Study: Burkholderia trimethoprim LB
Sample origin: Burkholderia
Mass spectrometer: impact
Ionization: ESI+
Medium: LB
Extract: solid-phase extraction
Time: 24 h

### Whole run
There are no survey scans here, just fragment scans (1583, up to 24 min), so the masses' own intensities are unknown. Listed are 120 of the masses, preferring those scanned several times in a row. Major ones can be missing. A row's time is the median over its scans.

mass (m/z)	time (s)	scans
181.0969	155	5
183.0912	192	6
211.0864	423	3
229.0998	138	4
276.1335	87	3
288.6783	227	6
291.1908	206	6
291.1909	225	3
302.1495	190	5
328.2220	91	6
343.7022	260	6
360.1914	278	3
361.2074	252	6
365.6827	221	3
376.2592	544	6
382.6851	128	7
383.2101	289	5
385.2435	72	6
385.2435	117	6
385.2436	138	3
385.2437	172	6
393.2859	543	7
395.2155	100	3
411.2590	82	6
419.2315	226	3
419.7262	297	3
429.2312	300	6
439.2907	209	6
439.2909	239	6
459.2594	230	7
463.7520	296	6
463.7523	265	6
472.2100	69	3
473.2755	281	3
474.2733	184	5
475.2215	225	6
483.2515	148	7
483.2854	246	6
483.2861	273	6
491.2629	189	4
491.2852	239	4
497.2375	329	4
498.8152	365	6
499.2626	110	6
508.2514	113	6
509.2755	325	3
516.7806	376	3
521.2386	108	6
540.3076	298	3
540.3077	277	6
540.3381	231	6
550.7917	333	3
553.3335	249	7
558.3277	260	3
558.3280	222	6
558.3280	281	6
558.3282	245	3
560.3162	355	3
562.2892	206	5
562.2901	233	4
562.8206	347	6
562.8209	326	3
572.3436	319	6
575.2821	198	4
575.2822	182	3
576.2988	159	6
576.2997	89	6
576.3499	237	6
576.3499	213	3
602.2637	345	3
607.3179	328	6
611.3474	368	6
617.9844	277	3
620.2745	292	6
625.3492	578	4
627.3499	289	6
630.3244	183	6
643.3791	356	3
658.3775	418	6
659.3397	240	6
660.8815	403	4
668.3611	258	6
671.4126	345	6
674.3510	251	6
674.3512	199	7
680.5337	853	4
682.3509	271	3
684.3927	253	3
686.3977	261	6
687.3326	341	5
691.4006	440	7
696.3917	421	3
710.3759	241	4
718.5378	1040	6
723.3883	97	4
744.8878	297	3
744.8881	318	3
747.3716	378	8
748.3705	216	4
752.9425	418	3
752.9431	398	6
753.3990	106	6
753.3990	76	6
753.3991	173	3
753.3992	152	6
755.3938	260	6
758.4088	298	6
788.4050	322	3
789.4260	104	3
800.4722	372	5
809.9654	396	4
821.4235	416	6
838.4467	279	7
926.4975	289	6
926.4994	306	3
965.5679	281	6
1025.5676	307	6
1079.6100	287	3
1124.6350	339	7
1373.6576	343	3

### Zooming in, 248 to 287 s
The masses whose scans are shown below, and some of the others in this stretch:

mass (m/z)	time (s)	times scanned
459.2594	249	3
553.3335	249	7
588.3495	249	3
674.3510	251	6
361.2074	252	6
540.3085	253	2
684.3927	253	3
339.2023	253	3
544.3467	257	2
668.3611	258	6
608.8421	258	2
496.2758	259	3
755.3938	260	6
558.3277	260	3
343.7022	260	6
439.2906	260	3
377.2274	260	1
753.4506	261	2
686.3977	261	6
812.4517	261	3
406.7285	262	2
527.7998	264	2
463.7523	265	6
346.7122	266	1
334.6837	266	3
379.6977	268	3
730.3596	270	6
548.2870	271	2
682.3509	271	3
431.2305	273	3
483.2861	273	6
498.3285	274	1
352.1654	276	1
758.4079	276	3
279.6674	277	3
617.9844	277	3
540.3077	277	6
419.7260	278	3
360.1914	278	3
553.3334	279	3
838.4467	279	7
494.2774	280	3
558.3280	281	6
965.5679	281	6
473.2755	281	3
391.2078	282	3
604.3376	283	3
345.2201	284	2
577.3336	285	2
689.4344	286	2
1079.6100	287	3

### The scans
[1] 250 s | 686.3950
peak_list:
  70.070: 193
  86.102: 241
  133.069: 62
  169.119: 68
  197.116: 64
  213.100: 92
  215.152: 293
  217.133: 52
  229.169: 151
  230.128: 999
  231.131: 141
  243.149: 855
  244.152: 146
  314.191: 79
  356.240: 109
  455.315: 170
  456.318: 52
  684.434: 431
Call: Likely formula C33H51N9O7 ([M+H]+, ion C33H52N9O7+). This scan alone may not settle the call.
Possible structures for C33H51N9O7 [M+H]+ (probability):
- CCC(C)C(NC(=O)C1CCCN1C(=O)C(Cc1ccccc1)NC(=O)C1CCCN1C(=O)CNC(=O)C(N)CCCNC(=N)N)C(=O)O, p=34%
- not listed, p=66%

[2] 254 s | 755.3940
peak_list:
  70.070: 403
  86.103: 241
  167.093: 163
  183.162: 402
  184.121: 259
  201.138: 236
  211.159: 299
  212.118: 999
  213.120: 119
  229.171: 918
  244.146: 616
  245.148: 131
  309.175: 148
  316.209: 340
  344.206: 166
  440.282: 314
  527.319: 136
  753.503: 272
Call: Likely formula C33H54N8O12 ([M+H]+, ion C33H55N8O12+). This scan alone may not settle the call.

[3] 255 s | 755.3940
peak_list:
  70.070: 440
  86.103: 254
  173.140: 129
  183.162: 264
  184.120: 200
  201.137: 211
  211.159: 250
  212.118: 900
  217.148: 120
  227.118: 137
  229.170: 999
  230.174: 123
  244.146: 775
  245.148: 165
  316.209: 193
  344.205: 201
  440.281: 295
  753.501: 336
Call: Likely formula C33H54N8O12 ([M+H]+, ion C33H55N8O12+). This scan alone may not settle the call.

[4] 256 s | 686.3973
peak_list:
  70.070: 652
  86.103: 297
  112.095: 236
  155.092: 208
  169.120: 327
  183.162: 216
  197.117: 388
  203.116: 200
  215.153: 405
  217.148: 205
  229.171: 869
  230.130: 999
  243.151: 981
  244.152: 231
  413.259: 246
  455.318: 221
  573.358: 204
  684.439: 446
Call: Tentatively CCC(C)C(NC(=O)C1CCCN1C(=O)C(Cc1ccccc1)NC(=O)C1CCCN1C(=O)CNC(=O)C(N)CCCNC(=N)N)C(=O)O or a related isomer (C33H51N9O7, [M+H]+). This scan alone may not settle the call.

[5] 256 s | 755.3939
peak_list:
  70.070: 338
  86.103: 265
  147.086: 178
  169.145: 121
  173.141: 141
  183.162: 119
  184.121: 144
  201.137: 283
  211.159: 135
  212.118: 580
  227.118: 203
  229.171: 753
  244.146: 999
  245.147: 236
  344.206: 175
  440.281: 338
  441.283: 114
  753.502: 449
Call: Likely formula C33H54N8O12 ([M+H]+, ion C33H55N8O12+). This scan alone may not settle the call.

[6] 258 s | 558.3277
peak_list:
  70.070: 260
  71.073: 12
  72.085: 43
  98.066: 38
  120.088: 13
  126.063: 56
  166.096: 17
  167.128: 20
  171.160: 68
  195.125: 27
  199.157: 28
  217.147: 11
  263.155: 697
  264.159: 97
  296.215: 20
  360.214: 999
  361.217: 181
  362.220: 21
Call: Likely CC(C)C(N)C(=O)NC(C(=O)N1CCCC1C(=O)N1CCCC1C(=O)NC(Cc1ccccc1)C(=O)O)C(C)C or a close isomer (C29H43N5O6, [M+H]+). Class: Polypeptides. This scan alone may not settle the call.

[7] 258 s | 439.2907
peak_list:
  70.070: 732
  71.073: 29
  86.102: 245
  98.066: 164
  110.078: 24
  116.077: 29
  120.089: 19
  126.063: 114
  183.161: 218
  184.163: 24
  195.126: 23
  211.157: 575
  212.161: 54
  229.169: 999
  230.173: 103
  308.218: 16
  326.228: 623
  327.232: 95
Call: Ion formula C22H39N4O5+; adduct and structure open. This scan alone may not settle the call.

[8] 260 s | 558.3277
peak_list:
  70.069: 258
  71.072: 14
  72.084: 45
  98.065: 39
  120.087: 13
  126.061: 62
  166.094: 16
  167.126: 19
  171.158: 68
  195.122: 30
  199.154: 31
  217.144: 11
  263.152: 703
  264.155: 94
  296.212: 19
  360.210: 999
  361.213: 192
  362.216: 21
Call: Likely CC(C)C(N)C(=O)NC(C(=O)N1CCCC1C(=O)N1CCCC1C(=O)NC(Cc1ccccc1)C(=O)O)C(C)C or a close isomer (C29H43N5O6, [M+H]+). This scan alone may not settle the call.

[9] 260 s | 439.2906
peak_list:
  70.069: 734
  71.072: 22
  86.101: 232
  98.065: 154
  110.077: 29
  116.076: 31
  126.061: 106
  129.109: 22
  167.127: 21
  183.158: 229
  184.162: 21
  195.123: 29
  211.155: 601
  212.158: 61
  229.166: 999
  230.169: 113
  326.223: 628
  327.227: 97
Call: Likely formula C22H38N4O5 ([M+H]+, ion C22H39N4O5+). This scan alone may not settle the call.
Possible structures for C22H38N4O5 [M+H]+ (probability):
- CC(C)CC(N)C(=O)N1CCCC1C(=O)N1CCCC1C(=O)NC(CC(C)C)C(=O)O, p=4%
- CCC(C)C(NC(=O)C1CCCN1C(=O)C1CCCN1C(=O)C(N)CC(C)C)C(=O)O (in silico), p=4%
- CCC(C)C(N)C(=O)N1CCCC1C(=O)N1CCCC1C(=O)NC(C(=O)O)C(C)CC (in silico), p=3%
- not listed, p=89%

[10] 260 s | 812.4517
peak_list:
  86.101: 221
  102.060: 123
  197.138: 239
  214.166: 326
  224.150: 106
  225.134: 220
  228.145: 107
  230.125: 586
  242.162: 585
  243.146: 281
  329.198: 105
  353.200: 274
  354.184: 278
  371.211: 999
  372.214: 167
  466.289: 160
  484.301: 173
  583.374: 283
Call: Likely formula C36H61N9O12 ([M+H]+, ion C36H62N9O12+). This scan alone may not settle the call.

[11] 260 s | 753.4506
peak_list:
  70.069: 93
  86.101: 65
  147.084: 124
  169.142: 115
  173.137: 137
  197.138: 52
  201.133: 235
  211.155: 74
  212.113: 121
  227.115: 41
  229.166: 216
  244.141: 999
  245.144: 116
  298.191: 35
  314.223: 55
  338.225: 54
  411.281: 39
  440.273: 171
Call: Likely formula C35H60N8O10 ([M+H]+, ion C35H61N8O10+). This scan alone may not settle the call.

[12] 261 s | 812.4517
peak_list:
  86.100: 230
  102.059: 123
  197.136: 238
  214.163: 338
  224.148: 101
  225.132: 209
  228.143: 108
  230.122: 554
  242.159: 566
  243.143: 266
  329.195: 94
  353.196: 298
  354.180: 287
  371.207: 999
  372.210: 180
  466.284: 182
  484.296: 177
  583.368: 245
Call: Likely formula C36H61N9O12 ([M+H]+, ion C36H62N9O12+). This scan alone may not settle the call.

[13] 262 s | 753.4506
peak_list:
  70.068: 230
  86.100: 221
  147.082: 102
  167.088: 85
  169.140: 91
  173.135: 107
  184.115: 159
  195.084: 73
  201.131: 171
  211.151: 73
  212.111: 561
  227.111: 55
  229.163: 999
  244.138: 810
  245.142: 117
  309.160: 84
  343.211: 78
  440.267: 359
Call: Tentative composition C35H61N8O10+. This scan alone may not settle the call.

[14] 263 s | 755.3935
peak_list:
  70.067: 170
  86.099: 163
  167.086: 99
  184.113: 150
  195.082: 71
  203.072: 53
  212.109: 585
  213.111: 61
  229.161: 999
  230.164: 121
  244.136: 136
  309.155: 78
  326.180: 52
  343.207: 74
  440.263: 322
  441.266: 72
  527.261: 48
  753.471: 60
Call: Ion formula C33H55N8O12+; adduct and structure open. This scan alone may not settle the call.

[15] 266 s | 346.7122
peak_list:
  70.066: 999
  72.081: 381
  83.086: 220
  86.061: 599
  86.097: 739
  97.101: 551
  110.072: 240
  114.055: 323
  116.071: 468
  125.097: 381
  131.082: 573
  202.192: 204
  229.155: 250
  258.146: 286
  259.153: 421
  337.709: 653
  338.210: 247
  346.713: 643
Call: Low-mass fragments fit 131.082 C5H11N2O2+, 97.101 C7H13+, 86.097 C5H12N+, 86.061 C4H8NO+, 70.066 C4H8N+.

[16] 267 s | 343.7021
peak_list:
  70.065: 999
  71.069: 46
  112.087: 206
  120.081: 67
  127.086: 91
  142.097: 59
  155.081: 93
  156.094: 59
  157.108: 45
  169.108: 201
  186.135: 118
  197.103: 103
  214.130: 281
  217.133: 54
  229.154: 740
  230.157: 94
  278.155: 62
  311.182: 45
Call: Low-mass fragments fit 142.097 C6H12N3O+, 120.081 C8H10N+, 112.087 C5H10N3+, 70.065 C4H8N+.

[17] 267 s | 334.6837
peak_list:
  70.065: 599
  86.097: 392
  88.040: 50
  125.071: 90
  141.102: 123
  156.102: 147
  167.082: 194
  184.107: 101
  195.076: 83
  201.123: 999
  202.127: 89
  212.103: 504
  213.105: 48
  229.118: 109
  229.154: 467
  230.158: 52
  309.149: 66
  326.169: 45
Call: Low-mass fragments fit 88.040 C3H6NO2+, 86.097 C5H12N+, 70.065 C4H8N+.

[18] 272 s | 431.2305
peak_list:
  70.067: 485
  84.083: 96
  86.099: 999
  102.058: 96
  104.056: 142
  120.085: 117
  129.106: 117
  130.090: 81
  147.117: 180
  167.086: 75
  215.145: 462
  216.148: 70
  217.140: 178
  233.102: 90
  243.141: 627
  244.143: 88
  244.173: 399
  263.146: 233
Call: Low-mass fragments fit 167.086 C13H11+, 147.117 C11H15+.

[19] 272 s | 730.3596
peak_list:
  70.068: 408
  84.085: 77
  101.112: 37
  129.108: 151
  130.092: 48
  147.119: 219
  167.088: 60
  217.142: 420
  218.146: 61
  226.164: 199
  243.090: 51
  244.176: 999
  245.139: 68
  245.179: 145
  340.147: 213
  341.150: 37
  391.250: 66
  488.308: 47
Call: Likely formula C35H51N7O8S ([M+H]+, ion C35H52N7O8S+). This scan alone may not settle the call.
Possible structures (probability):
- CSCCC(NC(=O)C1CCC(=O)N1)C(=O)N1CCCC1C(=O)NC(Cc1ccccc1)C(=O)N1CCCC1C(=O)NC(CCCCN)C(=O)O as [M+H]+ (in silico), p=9%
- CSCCC(NC(=O)C(N)CCC(=O)O)C(=O)N1CCCC1C(=O)NC(Cc1ccccc1)C(=O)N1CCCC1C(=O)NC(CCCCN)C(=O)O as [M+H-H2O]+, p=7%
- not listed, p=84%

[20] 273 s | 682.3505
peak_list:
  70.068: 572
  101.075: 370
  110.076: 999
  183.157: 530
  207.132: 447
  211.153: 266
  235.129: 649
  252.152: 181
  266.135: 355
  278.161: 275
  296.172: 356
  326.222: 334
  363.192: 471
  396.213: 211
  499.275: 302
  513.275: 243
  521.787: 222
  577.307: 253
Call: Tentative composition C32H49N7NaO8+. This ion alone may not settle the call.

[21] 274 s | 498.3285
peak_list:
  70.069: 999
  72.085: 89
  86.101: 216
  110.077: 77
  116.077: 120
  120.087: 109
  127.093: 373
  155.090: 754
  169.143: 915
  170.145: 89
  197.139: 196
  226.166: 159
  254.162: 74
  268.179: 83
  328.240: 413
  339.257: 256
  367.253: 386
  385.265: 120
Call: Ion formula C24H44N5O6+; adduct and structure open. This scan alone may not settle the call.

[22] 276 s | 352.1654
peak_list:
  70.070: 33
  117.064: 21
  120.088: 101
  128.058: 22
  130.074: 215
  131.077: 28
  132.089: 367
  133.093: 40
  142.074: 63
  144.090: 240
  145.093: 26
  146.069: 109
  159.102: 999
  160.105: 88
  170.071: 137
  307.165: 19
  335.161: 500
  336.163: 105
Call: Assigned ions: 170.071 C10H8N3+, 159.102 C8H15O3+. Tentative composition C20H22N3O3+.

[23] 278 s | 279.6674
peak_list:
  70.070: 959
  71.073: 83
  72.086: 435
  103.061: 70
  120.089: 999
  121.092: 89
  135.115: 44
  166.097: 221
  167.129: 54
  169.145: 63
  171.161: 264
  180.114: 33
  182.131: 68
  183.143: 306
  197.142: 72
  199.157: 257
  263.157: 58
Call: No confident match or formula.

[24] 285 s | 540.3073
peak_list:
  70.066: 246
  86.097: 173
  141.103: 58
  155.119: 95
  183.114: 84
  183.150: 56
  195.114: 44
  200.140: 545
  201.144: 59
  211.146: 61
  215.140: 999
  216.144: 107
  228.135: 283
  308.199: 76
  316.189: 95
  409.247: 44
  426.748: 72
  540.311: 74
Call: Low-mass fragments fit 155.119 C8H15N2O+, 141.103 C7H13N2O+, 86.097 C5H12N+, 70.066 C4H8N+.

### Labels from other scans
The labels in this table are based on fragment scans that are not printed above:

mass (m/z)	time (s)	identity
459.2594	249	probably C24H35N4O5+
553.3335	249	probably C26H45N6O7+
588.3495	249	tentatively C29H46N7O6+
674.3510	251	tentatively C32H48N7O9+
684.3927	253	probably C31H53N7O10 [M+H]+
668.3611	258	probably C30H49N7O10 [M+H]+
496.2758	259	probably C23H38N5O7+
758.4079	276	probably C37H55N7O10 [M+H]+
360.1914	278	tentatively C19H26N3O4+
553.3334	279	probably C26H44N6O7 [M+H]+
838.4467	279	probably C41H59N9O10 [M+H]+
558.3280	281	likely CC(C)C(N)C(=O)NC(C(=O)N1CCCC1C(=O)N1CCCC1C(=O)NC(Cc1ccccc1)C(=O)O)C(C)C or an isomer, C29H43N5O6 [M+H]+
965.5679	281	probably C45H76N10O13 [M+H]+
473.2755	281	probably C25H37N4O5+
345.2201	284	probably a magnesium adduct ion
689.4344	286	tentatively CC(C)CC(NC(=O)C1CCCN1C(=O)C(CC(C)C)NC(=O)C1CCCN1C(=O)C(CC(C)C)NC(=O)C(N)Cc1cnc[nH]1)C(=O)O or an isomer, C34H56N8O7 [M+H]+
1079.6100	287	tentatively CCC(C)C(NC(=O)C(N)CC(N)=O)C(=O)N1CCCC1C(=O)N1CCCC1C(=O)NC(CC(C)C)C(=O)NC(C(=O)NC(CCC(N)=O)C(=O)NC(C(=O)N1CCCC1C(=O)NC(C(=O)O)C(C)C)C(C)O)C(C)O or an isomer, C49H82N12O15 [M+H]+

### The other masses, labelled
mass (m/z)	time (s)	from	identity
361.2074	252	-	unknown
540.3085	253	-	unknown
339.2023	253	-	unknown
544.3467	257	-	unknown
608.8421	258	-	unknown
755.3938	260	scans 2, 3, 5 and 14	probably C33H54N8O12 [M+H]+
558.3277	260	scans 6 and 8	likely CC(C)C(N)C(=O)NC(C(=O)N1CCCC1C(=O)N1CCCC1C(=O)NC(Cc1ccccc1)C(=O)O)C(C)C or an isomer, C29H43N5O6 [M+H]+
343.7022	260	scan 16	unknown
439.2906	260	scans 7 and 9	probably C22H38N4O5 [M+H]+
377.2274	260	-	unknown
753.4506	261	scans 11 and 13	probably C35H60N8O10 [M+H]+
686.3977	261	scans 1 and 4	tentatively CCC(C)C(NC(=O)C1CCCN1C(=O)C(Cc1ccccc1)NC(=O)C1CCCN1C(=O)CNC(=O)C(N)CCCNC(=N)N)C(=O)O or an isomer, C33H51N9O7 [M+H]+
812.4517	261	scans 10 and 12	probably C36H61N9O12 [M+H]+
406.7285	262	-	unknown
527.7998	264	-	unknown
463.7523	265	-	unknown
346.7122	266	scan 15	unknown
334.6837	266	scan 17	unknown
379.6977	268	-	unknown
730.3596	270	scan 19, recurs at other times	probably C35H51N7O8S [M+H]+ (perhaps background, or a peak's tail)
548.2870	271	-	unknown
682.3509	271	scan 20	tentatively C32H49N7NaO8+
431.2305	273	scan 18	unknown
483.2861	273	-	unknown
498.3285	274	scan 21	probably C24H44N5O6+
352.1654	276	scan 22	tentatively C20H22N3O3+
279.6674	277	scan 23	unknown
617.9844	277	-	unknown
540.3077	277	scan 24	unknown
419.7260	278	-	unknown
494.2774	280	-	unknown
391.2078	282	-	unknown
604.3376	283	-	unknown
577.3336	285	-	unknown